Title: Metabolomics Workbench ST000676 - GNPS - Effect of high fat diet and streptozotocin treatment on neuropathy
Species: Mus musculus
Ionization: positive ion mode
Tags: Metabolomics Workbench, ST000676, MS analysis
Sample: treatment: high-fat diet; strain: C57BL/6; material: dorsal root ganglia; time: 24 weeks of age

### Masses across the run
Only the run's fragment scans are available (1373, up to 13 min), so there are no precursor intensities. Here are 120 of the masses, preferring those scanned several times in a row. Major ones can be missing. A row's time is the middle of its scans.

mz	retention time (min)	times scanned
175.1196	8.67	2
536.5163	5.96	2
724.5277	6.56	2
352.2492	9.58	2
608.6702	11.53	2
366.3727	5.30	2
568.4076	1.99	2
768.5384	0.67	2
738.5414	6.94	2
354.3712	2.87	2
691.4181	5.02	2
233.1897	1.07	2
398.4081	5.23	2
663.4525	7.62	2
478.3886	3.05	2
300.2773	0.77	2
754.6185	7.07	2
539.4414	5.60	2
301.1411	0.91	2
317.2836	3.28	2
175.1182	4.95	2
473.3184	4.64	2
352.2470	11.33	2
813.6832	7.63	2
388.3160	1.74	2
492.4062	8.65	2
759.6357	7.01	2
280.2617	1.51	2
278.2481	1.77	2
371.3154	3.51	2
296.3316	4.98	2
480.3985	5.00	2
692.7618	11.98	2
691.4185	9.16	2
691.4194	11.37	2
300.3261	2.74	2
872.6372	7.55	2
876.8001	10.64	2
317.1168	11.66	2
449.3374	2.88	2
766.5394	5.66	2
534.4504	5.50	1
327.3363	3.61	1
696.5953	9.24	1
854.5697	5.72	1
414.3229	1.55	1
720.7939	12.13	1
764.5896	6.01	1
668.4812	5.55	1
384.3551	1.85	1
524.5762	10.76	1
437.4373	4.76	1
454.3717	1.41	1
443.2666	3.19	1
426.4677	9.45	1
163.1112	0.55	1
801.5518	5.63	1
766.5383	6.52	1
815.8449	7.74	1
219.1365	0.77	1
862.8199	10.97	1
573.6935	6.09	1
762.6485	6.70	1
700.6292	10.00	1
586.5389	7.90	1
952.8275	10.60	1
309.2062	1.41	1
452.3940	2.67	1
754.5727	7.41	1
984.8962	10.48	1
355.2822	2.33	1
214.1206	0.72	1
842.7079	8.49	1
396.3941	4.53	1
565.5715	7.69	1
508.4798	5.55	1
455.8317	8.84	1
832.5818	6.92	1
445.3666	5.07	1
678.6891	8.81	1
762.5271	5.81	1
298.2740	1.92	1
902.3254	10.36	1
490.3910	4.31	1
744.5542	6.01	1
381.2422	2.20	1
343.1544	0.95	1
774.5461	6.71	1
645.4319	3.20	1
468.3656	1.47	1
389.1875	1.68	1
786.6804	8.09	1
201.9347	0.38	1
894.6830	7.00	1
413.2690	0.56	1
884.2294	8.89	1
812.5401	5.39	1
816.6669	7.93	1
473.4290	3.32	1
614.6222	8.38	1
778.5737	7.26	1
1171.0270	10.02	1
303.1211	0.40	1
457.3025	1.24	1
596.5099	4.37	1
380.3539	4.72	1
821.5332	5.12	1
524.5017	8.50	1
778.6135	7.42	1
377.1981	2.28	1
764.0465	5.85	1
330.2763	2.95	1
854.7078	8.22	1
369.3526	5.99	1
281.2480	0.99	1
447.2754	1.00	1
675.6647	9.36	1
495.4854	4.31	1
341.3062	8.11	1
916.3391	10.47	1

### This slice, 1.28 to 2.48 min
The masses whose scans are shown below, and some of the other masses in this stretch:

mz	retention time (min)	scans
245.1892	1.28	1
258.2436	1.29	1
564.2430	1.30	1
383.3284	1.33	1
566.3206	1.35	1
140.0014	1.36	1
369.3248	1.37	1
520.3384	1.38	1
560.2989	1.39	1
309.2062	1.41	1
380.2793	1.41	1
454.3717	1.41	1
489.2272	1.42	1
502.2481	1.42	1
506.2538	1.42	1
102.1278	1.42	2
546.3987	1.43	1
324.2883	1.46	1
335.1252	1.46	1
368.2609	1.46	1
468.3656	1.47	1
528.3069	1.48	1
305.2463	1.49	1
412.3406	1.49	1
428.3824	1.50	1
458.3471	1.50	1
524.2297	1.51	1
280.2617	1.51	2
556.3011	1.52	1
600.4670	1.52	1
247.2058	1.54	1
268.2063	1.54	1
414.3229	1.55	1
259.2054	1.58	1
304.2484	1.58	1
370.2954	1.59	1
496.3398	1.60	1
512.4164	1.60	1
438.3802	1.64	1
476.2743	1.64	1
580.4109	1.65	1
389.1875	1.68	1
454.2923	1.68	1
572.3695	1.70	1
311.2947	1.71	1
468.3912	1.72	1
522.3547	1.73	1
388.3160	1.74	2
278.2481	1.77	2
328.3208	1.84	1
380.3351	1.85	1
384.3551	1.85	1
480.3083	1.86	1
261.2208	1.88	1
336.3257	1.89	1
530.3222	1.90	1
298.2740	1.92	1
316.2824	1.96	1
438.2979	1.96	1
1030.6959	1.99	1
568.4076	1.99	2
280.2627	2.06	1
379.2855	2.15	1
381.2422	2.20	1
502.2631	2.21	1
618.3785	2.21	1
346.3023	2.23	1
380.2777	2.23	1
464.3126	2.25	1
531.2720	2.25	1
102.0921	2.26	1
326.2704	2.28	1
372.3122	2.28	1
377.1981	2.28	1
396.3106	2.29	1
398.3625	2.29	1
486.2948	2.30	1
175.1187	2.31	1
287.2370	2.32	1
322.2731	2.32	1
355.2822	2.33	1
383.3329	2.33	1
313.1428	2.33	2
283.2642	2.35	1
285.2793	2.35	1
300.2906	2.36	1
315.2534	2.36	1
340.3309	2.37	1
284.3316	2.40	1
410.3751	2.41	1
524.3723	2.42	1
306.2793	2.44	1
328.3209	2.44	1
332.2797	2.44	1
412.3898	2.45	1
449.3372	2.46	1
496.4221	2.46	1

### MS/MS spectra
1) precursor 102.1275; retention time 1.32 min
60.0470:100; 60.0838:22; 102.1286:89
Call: Ion formula probably C6H16N+.

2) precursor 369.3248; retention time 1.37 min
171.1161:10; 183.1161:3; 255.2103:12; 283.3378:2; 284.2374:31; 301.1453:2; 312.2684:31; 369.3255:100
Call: Ion C25H41N2+, likely [M+H]+ of C25H40N2; structure open. Confidence 0.88.
Fragment ions:
  171.1161: C13H15+
  183.1161: C14H15+
  255.2103: C19H27+
  284.2374: C20H30N+ (loss of C5H11N)
  312.2684: C22H34N+ (loss of C3H7N)
  369.3255: C25H41N2+ (precursor)

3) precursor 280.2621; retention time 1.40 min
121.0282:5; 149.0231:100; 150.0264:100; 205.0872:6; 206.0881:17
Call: Ion formula probably C18H34NO+. Another ion of the same compound would help confirm this. Much of the strong signal is not assigned to this ion.

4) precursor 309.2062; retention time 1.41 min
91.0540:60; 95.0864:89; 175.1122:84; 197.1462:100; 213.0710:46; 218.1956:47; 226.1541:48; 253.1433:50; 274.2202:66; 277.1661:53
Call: Ion formula probably C18H29O4+.

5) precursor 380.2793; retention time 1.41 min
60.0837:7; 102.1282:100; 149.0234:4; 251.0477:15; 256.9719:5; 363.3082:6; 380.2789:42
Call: Fragments with one fitting formula: 102.1282 C6H16N+. Formula candidates: C22H38NO4+, score 0.11. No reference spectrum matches.

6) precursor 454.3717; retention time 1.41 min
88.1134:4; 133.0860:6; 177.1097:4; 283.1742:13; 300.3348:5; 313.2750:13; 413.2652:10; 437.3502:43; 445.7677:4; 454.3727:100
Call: Ion formula probably C23H52NO7+. A better scan would help confirm this.

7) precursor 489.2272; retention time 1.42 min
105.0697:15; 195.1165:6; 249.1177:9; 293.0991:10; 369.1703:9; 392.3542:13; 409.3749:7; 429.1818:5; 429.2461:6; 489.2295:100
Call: Fragments with one fitting formula: 105.0697 C8H9+. No formula scored well. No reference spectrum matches.

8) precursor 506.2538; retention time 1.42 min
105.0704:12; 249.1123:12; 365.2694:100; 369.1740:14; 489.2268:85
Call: Ion formula probably C30H36NO6+. Confidence 0.57.
Fragment ions:
  105.0704: C8H9+
  249.1123: C14H17O4+
  369.1740: C25H23NO2+•
  489.2268: C30H33O6+ (loss of NH3)

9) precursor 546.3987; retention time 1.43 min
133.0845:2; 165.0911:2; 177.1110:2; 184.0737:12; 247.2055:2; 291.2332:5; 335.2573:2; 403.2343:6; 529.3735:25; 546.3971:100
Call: Neutral losses: NH3 to 529.3735. Formula candidates: C29H56NO8+, score 0.85. The first would be C29H52O8 as [M+NH4]+. Assuming C29H56NO8+: assigned ions: 529.3735 C29H53O8+, 403.2343 C20H35O8+, 291.2332 C19H31O2+, 247.2055 C17H27O+, 165.0911 C10H13O2+. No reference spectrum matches.

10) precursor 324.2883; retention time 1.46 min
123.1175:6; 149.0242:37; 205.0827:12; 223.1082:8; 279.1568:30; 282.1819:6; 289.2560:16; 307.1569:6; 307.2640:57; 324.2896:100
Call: Ion formula probably C20H38NO2+.

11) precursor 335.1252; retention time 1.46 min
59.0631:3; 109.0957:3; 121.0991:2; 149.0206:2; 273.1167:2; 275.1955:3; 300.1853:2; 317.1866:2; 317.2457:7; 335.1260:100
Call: The ion is C19H20NaO4+. Another ion of the same compound would help confirm this.

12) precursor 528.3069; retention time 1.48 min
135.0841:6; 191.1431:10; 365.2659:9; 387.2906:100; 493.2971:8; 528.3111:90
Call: Level 3: LPE 22:5 | C27H46NO7P | [M+H]+.
Fragment ions:
  191.1431: C13H19O+
  387.2906: C25H39O3+
  528.3111: C27H47NO7P+ (precursor)

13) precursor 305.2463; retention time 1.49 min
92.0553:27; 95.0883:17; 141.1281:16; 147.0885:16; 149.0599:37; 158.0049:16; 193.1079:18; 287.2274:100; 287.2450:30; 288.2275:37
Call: Fragments with one fitting formula: 141.1281 C9H17O+. No formula scored well. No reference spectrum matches.

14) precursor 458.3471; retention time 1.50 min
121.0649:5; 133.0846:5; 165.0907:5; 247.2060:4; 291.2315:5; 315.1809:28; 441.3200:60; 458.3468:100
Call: Ion C25H48NO6+, likely [M+NH4]+ of C25H44O6; structure open. Confidence 0.99. Class: Benzene and substituted derivatives.
Fragment ions:
  121.0649: C8H9O+
  165.0907: C10H13O2+
  247.2060: C17H27O+
  315.1809: C16H27O6+
  441.3200: C25H45O6+ (loss of NH3)
  458.3468: C25H48NO6+ (precursor)
Structure candidates for C25H44O6 [M+NH4]+, most likely first:
  CCCCCCC(C)(C)c1ccc(OCCOCCOCCOCCOCCO)cc1 50%
  CCCCCCCCCc1ccc(OCCOCCOCCOCCOCCO)cc1 6%
  CCC(C)CCC(CC)c1ccc(OCCOCCOCCOCCOCCO)cc1 4%
  CCCCCC(C)(CC)c1ccc(OCCOCCOCCOCCOCCO)cc1 4%
  not listed 36%

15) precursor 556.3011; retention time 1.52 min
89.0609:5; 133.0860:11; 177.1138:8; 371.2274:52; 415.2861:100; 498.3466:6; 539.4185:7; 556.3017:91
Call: Ion formula probably C28H47NO8P+. Confidence 0.75. Class: Glycerophospholipids.
Fragment ions:
  415.2861: C26H39O4+
  556.3017: C28H47NO8P+ (precursor)

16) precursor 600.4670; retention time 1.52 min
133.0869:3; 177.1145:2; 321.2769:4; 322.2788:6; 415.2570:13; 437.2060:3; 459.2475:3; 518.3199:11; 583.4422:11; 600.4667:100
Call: The ion is C30H66NO10+.

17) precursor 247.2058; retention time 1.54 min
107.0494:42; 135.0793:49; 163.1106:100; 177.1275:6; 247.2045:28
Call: Ion formula probably C17H27O+.

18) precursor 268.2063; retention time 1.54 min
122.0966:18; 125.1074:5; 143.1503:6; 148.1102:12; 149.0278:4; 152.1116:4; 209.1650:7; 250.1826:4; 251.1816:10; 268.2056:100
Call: Fragments with one fitting formula: 122.0966 C8H12N+. No formula scored well. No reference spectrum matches.

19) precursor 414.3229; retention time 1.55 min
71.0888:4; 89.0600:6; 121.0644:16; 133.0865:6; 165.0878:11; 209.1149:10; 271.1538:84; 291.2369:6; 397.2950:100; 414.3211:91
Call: Ion C23H44NO5+, likely [M+NH4]+ of C23H40O5; structure open. Confidence 0.92.
Fragment ions:
  121.0644: C8H9O+
  271.1538: C14H23O5+
  397.2950: C23H41O5+ (loss of NH3)
  414.3211: C23H44NO5+ (precursor)

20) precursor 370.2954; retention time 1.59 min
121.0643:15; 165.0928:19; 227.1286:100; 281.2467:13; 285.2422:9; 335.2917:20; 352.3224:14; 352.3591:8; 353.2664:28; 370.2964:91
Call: The ion is C21H40NO4+. Confidence 1.00.
Fragment ions:
  121.0643: C8H9O+
  227.1286: C12H19O4+
  281.2467: C18H33O2+ (loss of C3H7NO2)
  285.2422: C17H33O3+ (loss of C4H7NO)
  353.2664: C21H37O4+ (loss of NH3)
  370.2964: C21H40NO4+ (precursor)
Structure candidates for C21H36O4 [M+NH4]+, most likely first:
  2-[2-[2-(4-nonylphenoxy)ethoxy]ethoxy]ethanol, CCCCCCCCCc1ccc(OCCOCCOCCO)cc1 8%
  CCCCCCC(C)(C)c1ccc(OCCOCCOCCO)cc1 7%
  not listed 85%

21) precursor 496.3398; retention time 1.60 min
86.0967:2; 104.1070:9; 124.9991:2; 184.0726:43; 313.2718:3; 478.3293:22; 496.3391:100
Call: Fragments are those of a lysophosphatidylcholine. Mass fits LPC 16:0, C24H50NO7P, as [M+H]+.
Fragment ions:
  86.0967: C5H12N+
  104.1070: C5H14NO+
  124.9991: C2H6O4P+
  184.0726: C5H15NO4P+
  313.2718: C19H37O3+
  478.3293: C24H49NO6P+ (loss of H2O)
  496.3391: C24H51NO7P+ (precursor)

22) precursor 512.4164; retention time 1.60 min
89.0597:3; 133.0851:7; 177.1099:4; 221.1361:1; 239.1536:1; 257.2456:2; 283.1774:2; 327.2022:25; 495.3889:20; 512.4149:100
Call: Ion C26H58NO8+, likely [M+NH4]+ of C26H54O8; structure open. Confidence 0.97. Class: Organooxygen compounds.
Fragment ions:
  89.0597: C4H9O2+
  133.0851: C6H13O3+
  327.2022: C14H31O8+
  495.3889: C26H55O8+ (loss of NH3)
  512.4149: C26H58NO8+ (precursor)
Structure candidates for C26H54O8 [M+NH4]+, most likely first:
  Dodecylheptaglycol, CCCCCCCCCCCCOCCOCCOCCOCCOCCOCCOCCO 18%
  CCCCCCCCCCC(C)OCCOCCOCCOCCOCCOCCOCCO (in silico) 7%
  CCCCCCCC(CCCC)OCCOCCOCCOCCOCCOCCOCCO 6%
  not listed 69%

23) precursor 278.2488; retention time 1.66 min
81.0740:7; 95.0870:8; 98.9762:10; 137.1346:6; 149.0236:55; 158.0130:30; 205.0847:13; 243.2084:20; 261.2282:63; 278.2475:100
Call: No formula scored well. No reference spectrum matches.

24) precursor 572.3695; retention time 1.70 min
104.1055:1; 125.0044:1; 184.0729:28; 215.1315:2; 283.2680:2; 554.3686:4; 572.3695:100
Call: Level 3: LPC 22:4 | C30H54NO7P | [M+H]+.
Fragment ions:
  184.0729: C5H15NO4P+
  572.3695: C30H55NO7P+ (precursor)

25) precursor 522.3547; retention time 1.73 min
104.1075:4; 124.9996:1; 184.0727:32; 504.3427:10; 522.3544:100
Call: lysophosphatidylcholine; LPC 18:1; C26H52NO7P; [M+H]+.
Fragment ions:
  104.1075: C5H14NO+
  124.9996: C2H6O4P+
  184.0727: C5H15NO4P+
  504.3427: C26H51NO6P+ (loss of H2O)
  522.3544: C26H53NO7P+ (precursor)

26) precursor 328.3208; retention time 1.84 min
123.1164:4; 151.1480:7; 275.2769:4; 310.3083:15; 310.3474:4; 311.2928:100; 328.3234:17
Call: The ion is C20H42NO2+. Confidence 1.00.
Fragment ions:
  123.1164: C9H15+
  151.1480: C11H19+
  310.3083: C20H40NO+ (loss of H2O)
  311.2928: C20H39O2+ (loss of NH3)
  328.3234: C20H42NO2+ (precursor)

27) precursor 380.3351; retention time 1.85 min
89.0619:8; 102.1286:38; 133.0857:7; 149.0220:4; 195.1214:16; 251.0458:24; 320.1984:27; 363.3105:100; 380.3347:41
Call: The ion is C20H46NO5+. Confidence 0.99.
Fragment ions:
  195.1214: C8H19O5+
  363.3105: C20H43O5+ (loss of NH3)
  380.3347: C20H46NO5+ (precursor)

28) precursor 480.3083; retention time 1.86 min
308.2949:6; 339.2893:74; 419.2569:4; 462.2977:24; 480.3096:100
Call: Level 3: LPE 18:1 | C23H46NO7P | [M+H]+.
Fragment ions:
  308.2949: C20H38NO+
  339.2893: C21H39O3+
  419.2569: C21H40O6P+ (loss of C2H7NO)
  462.2977: C23H45NO6P+ (loss of H2O)
  480.3096: C23H47NO7P+ (precursor)

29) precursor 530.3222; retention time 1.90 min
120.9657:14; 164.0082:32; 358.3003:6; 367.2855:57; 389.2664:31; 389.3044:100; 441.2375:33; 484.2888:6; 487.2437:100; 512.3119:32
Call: Lipid: LPE 22:4 (C27H48NO7P, [M+H]+).
Fragment ions:
  367.2855: C22H39O4+
  389.2664: C24H37O4+
  389.3044: C25H41O3+
  441.2375: C23H38O6P+ (loss of C4H11NO)
  512.3119: C27H47NO6P+ (loss of H2O)

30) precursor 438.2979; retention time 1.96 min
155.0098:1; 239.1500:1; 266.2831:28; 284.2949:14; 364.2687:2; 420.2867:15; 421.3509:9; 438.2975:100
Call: [M+H]+ of C21H44NO6P. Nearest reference: LPE O-16:1; the fit is partial.
Fragment ions:
  155.0098: C3H8O5P+
  266.2831: C18H36N+
  284.2949: C18H38NO+
  420.2867: C21H43NO5P+ (loss of H2O)
  438.2975: C21H45NO6P+ (precursor)

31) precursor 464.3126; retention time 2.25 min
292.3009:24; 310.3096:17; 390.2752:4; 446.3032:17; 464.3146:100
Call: Lipid LPE O-18:2 (C23H46NO6P, [M+H]+); chains and positions are not fixed. Confidence 0.95.
Fragment ions:
  292.3009: C20H38N+
  310.3096: C20H40NO+
  390.2752: C20H41NO4P+ (loss of C3H6O2)
  446.3032: C23H45NO5P+ (loss of H2O)
  464.3146: C23H47NO6P+ (precursor)

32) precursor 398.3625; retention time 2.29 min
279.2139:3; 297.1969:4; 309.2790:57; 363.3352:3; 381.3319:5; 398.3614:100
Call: The ion is C24H48NO3+. Confidence 0.96. Class: Fatty Acyls.
Fragment ions:
  309.2790: C20H37O2+ (loss of C4H11NO)
  398.3614: C24H48NO3+ (precursor)
Structure candidates for C24H48NO3 [M]+, most likely first:
  CCCCCCCCC=CCCCCCCCC(=O)OCC[N+](C)(C)CCO 15%
  not listed 85%

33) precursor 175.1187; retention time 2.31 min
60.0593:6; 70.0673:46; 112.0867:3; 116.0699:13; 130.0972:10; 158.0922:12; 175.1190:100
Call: Level 2: Arginine | C6H14N4O2 | [M+H]+ | N=C(N)NCCCC(N)C(=O)O. (Carboxylic acids and derivatives).
Fragment ions:
  112.0867: C5H10N3+ (loss of CH5NO2)
  116.0699: C5H10NO2+ (*CCCC(N)C(=O)O)
  130.0972: C5H12N3O+ (loss of CH3NO)
  158.0922: C6H12N3O2+ (loss of NH3)
  175.1190: C6H15N4O2+ (precursor)

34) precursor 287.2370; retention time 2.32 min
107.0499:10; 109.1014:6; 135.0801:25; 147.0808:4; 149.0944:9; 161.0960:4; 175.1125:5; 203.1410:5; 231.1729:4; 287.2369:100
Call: Ion C20H31O+, likely [M+H]+ of C20H30O; structure open. Confidence 0.86.
Fragment ions:
  107.0499: C7H7O+
  109.1014: C8H13+
  135.0801: C9H11O+
  147.0808: C10H11O+
  161.0960: C11H13O+
  175.1125: C12H15O+
  231.1729: C16H23O+ (loss of C4H8)
  287.2369: C20H31O+ (precursor)

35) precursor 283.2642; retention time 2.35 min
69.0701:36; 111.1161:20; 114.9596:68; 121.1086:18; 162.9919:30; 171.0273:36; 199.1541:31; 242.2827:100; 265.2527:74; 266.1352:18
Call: Ion formula probably C18H35O2+. Another ion of the same compound would help confirm this.

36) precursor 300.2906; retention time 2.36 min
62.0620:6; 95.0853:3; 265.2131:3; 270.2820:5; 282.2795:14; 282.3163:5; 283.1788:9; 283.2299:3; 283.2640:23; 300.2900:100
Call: Tentatively Palmitoylethanolamide, CCCCCCCCCCCCCCCC(=O)NCCO or a related isomer (C18H37NO2, [M+H]+). Confidence 0.53.
Fragment ions:
  95.0853: C7H11+
  282.2795: C18H36NO+ (loss of H2O)
  283.2640: C18H35O2+ (loss of NH3)
  300.2900: C18H38NO2+ (precursor)

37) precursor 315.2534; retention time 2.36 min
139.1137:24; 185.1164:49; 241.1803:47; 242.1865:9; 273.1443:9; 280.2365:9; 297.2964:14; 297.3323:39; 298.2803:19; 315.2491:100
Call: Tentatively Dibutyl sebacate, CCCCOC(=O)CCCCCCCCC(=O)OCCCC (C18H34O4, [M+H]+).

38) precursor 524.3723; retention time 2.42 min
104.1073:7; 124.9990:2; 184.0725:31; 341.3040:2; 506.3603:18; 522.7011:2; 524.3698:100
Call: Lipid: LPC 18:0 (C26H54NO7P, [M+H]+).
Fragment ions:
  104.1073: C5H14NO+
  124.9990: C2H6O4P+
  184.0725: C5H15NO4P+
  341.3040: C21H41O3+
  506.3603: C26H53NO6P+ (loss of H2O)
  524.3698: C26H55NO7P+ (precursor)

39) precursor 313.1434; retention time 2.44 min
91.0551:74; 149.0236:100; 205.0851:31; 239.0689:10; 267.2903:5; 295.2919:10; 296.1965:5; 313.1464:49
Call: Likely Benzyl butyl phthalate, CCCCOC(=O)c1ccccc1C(=O)OCc1ccccc1 or a close isomer (C19H20O4, [M+H]+). Confidence 0.80. Class: Benzene and substituted derivatives.
Fragment ions:
  91.0551: C7H7+
  149.0236: C8H5O3+
  205.0851: C12H13O3+
  239.0689: C15H11O3+ (loss of C4H10O)
  313.1464: C19H21O4+ (precursor)
Structure candidates for C19H20O4 [M+H]+, most likely first:
  Benzyl butyl phthalate, CCCCOC(=O)c1ccccc1C(=O)OCc1ccccc1 44%
  not listed 56%

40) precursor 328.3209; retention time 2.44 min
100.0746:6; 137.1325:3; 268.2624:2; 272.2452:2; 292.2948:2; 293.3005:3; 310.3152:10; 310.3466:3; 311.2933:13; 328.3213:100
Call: The ion is C20H42NO2+. Confidence 1.00.
Fragment ions:
  100.0746: C5H10NO+
  137.1325: C10H17+
  268.2624: C17H34NO+ (loss of C3H8O)
  311.2933: C20H39O2+ (loss of NH3)
  328.3213: C20H42NO2+ (precursor)

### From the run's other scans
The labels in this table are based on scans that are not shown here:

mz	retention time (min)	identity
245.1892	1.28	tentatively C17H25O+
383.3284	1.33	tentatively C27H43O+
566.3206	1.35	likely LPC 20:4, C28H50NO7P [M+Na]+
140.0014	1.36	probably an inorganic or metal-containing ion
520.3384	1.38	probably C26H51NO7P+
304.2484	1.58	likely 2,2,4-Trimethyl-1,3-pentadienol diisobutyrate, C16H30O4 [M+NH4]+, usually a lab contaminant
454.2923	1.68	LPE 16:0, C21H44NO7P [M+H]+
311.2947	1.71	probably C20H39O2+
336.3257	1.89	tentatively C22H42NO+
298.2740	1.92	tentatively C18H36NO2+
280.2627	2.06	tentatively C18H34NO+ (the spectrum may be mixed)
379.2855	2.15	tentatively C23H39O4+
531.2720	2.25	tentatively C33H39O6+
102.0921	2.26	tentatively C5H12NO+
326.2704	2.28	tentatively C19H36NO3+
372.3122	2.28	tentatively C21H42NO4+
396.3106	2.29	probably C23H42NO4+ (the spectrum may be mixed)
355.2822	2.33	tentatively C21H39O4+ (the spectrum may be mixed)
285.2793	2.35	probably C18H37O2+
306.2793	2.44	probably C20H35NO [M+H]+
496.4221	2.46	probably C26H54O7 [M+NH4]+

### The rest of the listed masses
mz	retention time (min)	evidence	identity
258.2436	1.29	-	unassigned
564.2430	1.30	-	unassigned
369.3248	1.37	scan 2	probably C25H40N2 [M+H]+
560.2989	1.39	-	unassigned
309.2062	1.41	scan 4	tentatively C18H29O4+
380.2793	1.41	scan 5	unassigned
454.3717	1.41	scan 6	tentatively C23H52NO7+
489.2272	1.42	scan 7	unassigned
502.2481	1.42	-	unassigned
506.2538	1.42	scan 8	tentatively C30H36NO6+
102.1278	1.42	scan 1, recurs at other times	tentatively C6H16N+ (perhaps background, or a peak's tail)
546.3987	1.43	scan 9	unassigned
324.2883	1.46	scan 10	tentatively C20H38NO2+
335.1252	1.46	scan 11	probably C19H20NaO4+
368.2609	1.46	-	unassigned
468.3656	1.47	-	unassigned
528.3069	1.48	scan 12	LPE 22:5, C27H46NO7P [M+H]+
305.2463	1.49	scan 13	unassigned
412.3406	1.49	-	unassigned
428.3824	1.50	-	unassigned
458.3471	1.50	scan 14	probably C25H44O6 [M+NH4]+
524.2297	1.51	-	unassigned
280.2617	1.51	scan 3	tentatively C18H34NO+ (the spectrum may be mixed)
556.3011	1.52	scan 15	tentatively C28H47NO8P+
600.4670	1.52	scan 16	probably C30H66NO10+
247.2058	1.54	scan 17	tentatively C17H27O+
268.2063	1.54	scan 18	unassigned
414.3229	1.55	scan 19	probably C23H40O5 [M+NH4]+
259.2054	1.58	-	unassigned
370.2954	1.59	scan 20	C21H40NO4+
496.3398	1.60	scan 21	LPC 16:0, C24H50NO7P [M+H]+
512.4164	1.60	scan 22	probably C26H54O8 [M+NH4]+
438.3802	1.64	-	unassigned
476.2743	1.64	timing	probably [M+Na]+ of the molecule that gives 454.2923 (LPE 16:0)
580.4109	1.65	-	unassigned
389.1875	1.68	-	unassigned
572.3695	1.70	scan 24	LPC 22:4, C30H54NO7P [M+H]+
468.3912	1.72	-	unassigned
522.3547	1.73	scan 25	LPC 18:1, C26H52NO7P [M+H]+
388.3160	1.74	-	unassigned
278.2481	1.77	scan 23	unassigned
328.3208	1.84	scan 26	C20H42NO2+
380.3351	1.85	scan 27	C20H46NO5+
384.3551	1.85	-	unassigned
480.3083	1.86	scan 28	LPE 18:1, C23H46NO7P [M+H]+
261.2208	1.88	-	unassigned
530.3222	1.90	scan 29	LPE 22:4, C27H48NO7P [M+H]+
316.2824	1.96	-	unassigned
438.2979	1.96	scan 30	tentatively LPE O-16:1 or an isomer, C21H44NO6P [M+H]+
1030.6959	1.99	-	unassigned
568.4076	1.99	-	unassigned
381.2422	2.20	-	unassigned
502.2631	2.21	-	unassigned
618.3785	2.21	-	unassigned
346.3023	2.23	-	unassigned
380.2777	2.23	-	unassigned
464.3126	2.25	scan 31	LPE O-18:2, C23H46NO6P [M+H]+
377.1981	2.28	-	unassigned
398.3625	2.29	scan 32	C24H48NO3+
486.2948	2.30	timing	probably [M+Na]+ of the molecule that gives 464.3126 (LPE O-18:2)
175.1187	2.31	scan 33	putatively Arginine, C6H14N4O2 [M+H]+
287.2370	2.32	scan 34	probably C20H30O [M+H]+
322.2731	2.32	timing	probably [M+Na]+ of the molecule that gives 300.2906 (tentatively Palmitoylethanolamide or an isomer)
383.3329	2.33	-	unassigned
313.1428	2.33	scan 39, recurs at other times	likely Benzyl butyl phthalate or an isomer, C19H20O4 [M+H]+, usually a lab contaminant (perhaps background, or a peak's tail)
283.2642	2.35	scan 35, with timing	probably [M+H-NH3]+ of the molecule that gives 300.2906 (tentatively Palmitoylethanolamide or an isomer)
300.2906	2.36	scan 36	tentatively Palmitoylethanolamide or an isomer, C18H37NO2 [M+H]+
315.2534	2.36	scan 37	tentatively Dibutyl sebacate, C18H34O4 [M+H]+, usually a lab contaminant
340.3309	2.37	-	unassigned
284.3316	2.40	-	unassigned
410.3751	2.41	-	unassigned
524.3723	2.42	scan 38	LPC 18:0, C26H54NO7P [M+H]+
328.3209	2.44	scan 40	C20H42NO2+
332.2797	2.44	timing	probably [M+NH4]+ of the molecule that gives 315.2534 (tentatively Dibutyl sebacate), usually a lab contaminant
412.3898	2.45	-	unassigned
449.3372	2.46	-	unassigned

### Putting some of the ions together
- At 1.68 min, 2 masses probably come from one molecule, LPE 16:0 (C21H44NO7P): 454.2923 [M+H]+ and 476.2743 [M+Na]+.
- At 2.25 min, 2 masses probably come from one molecule, LPE O-18:2 (C23H46NO6P): 464.3126 [M+H]+ and 486.2948 [M+Na]+.
- At 2.36 min, 3 masses probably come from one molecule, tentatively Palmitoylethanolamide or an isomer (C18H37NO2): 300.2906 [M+H]+, 322.2731 [M+Na]+ and 283.2642 [M+H-NH3]+.
- At 2.36 min, 2 masses probably come from one molecule, tentatively Dibutyl sebacate (C18H34O4), usually a lab contaminant: 315.2534 [M+H]+ and 332.2797 [M+NH4]+.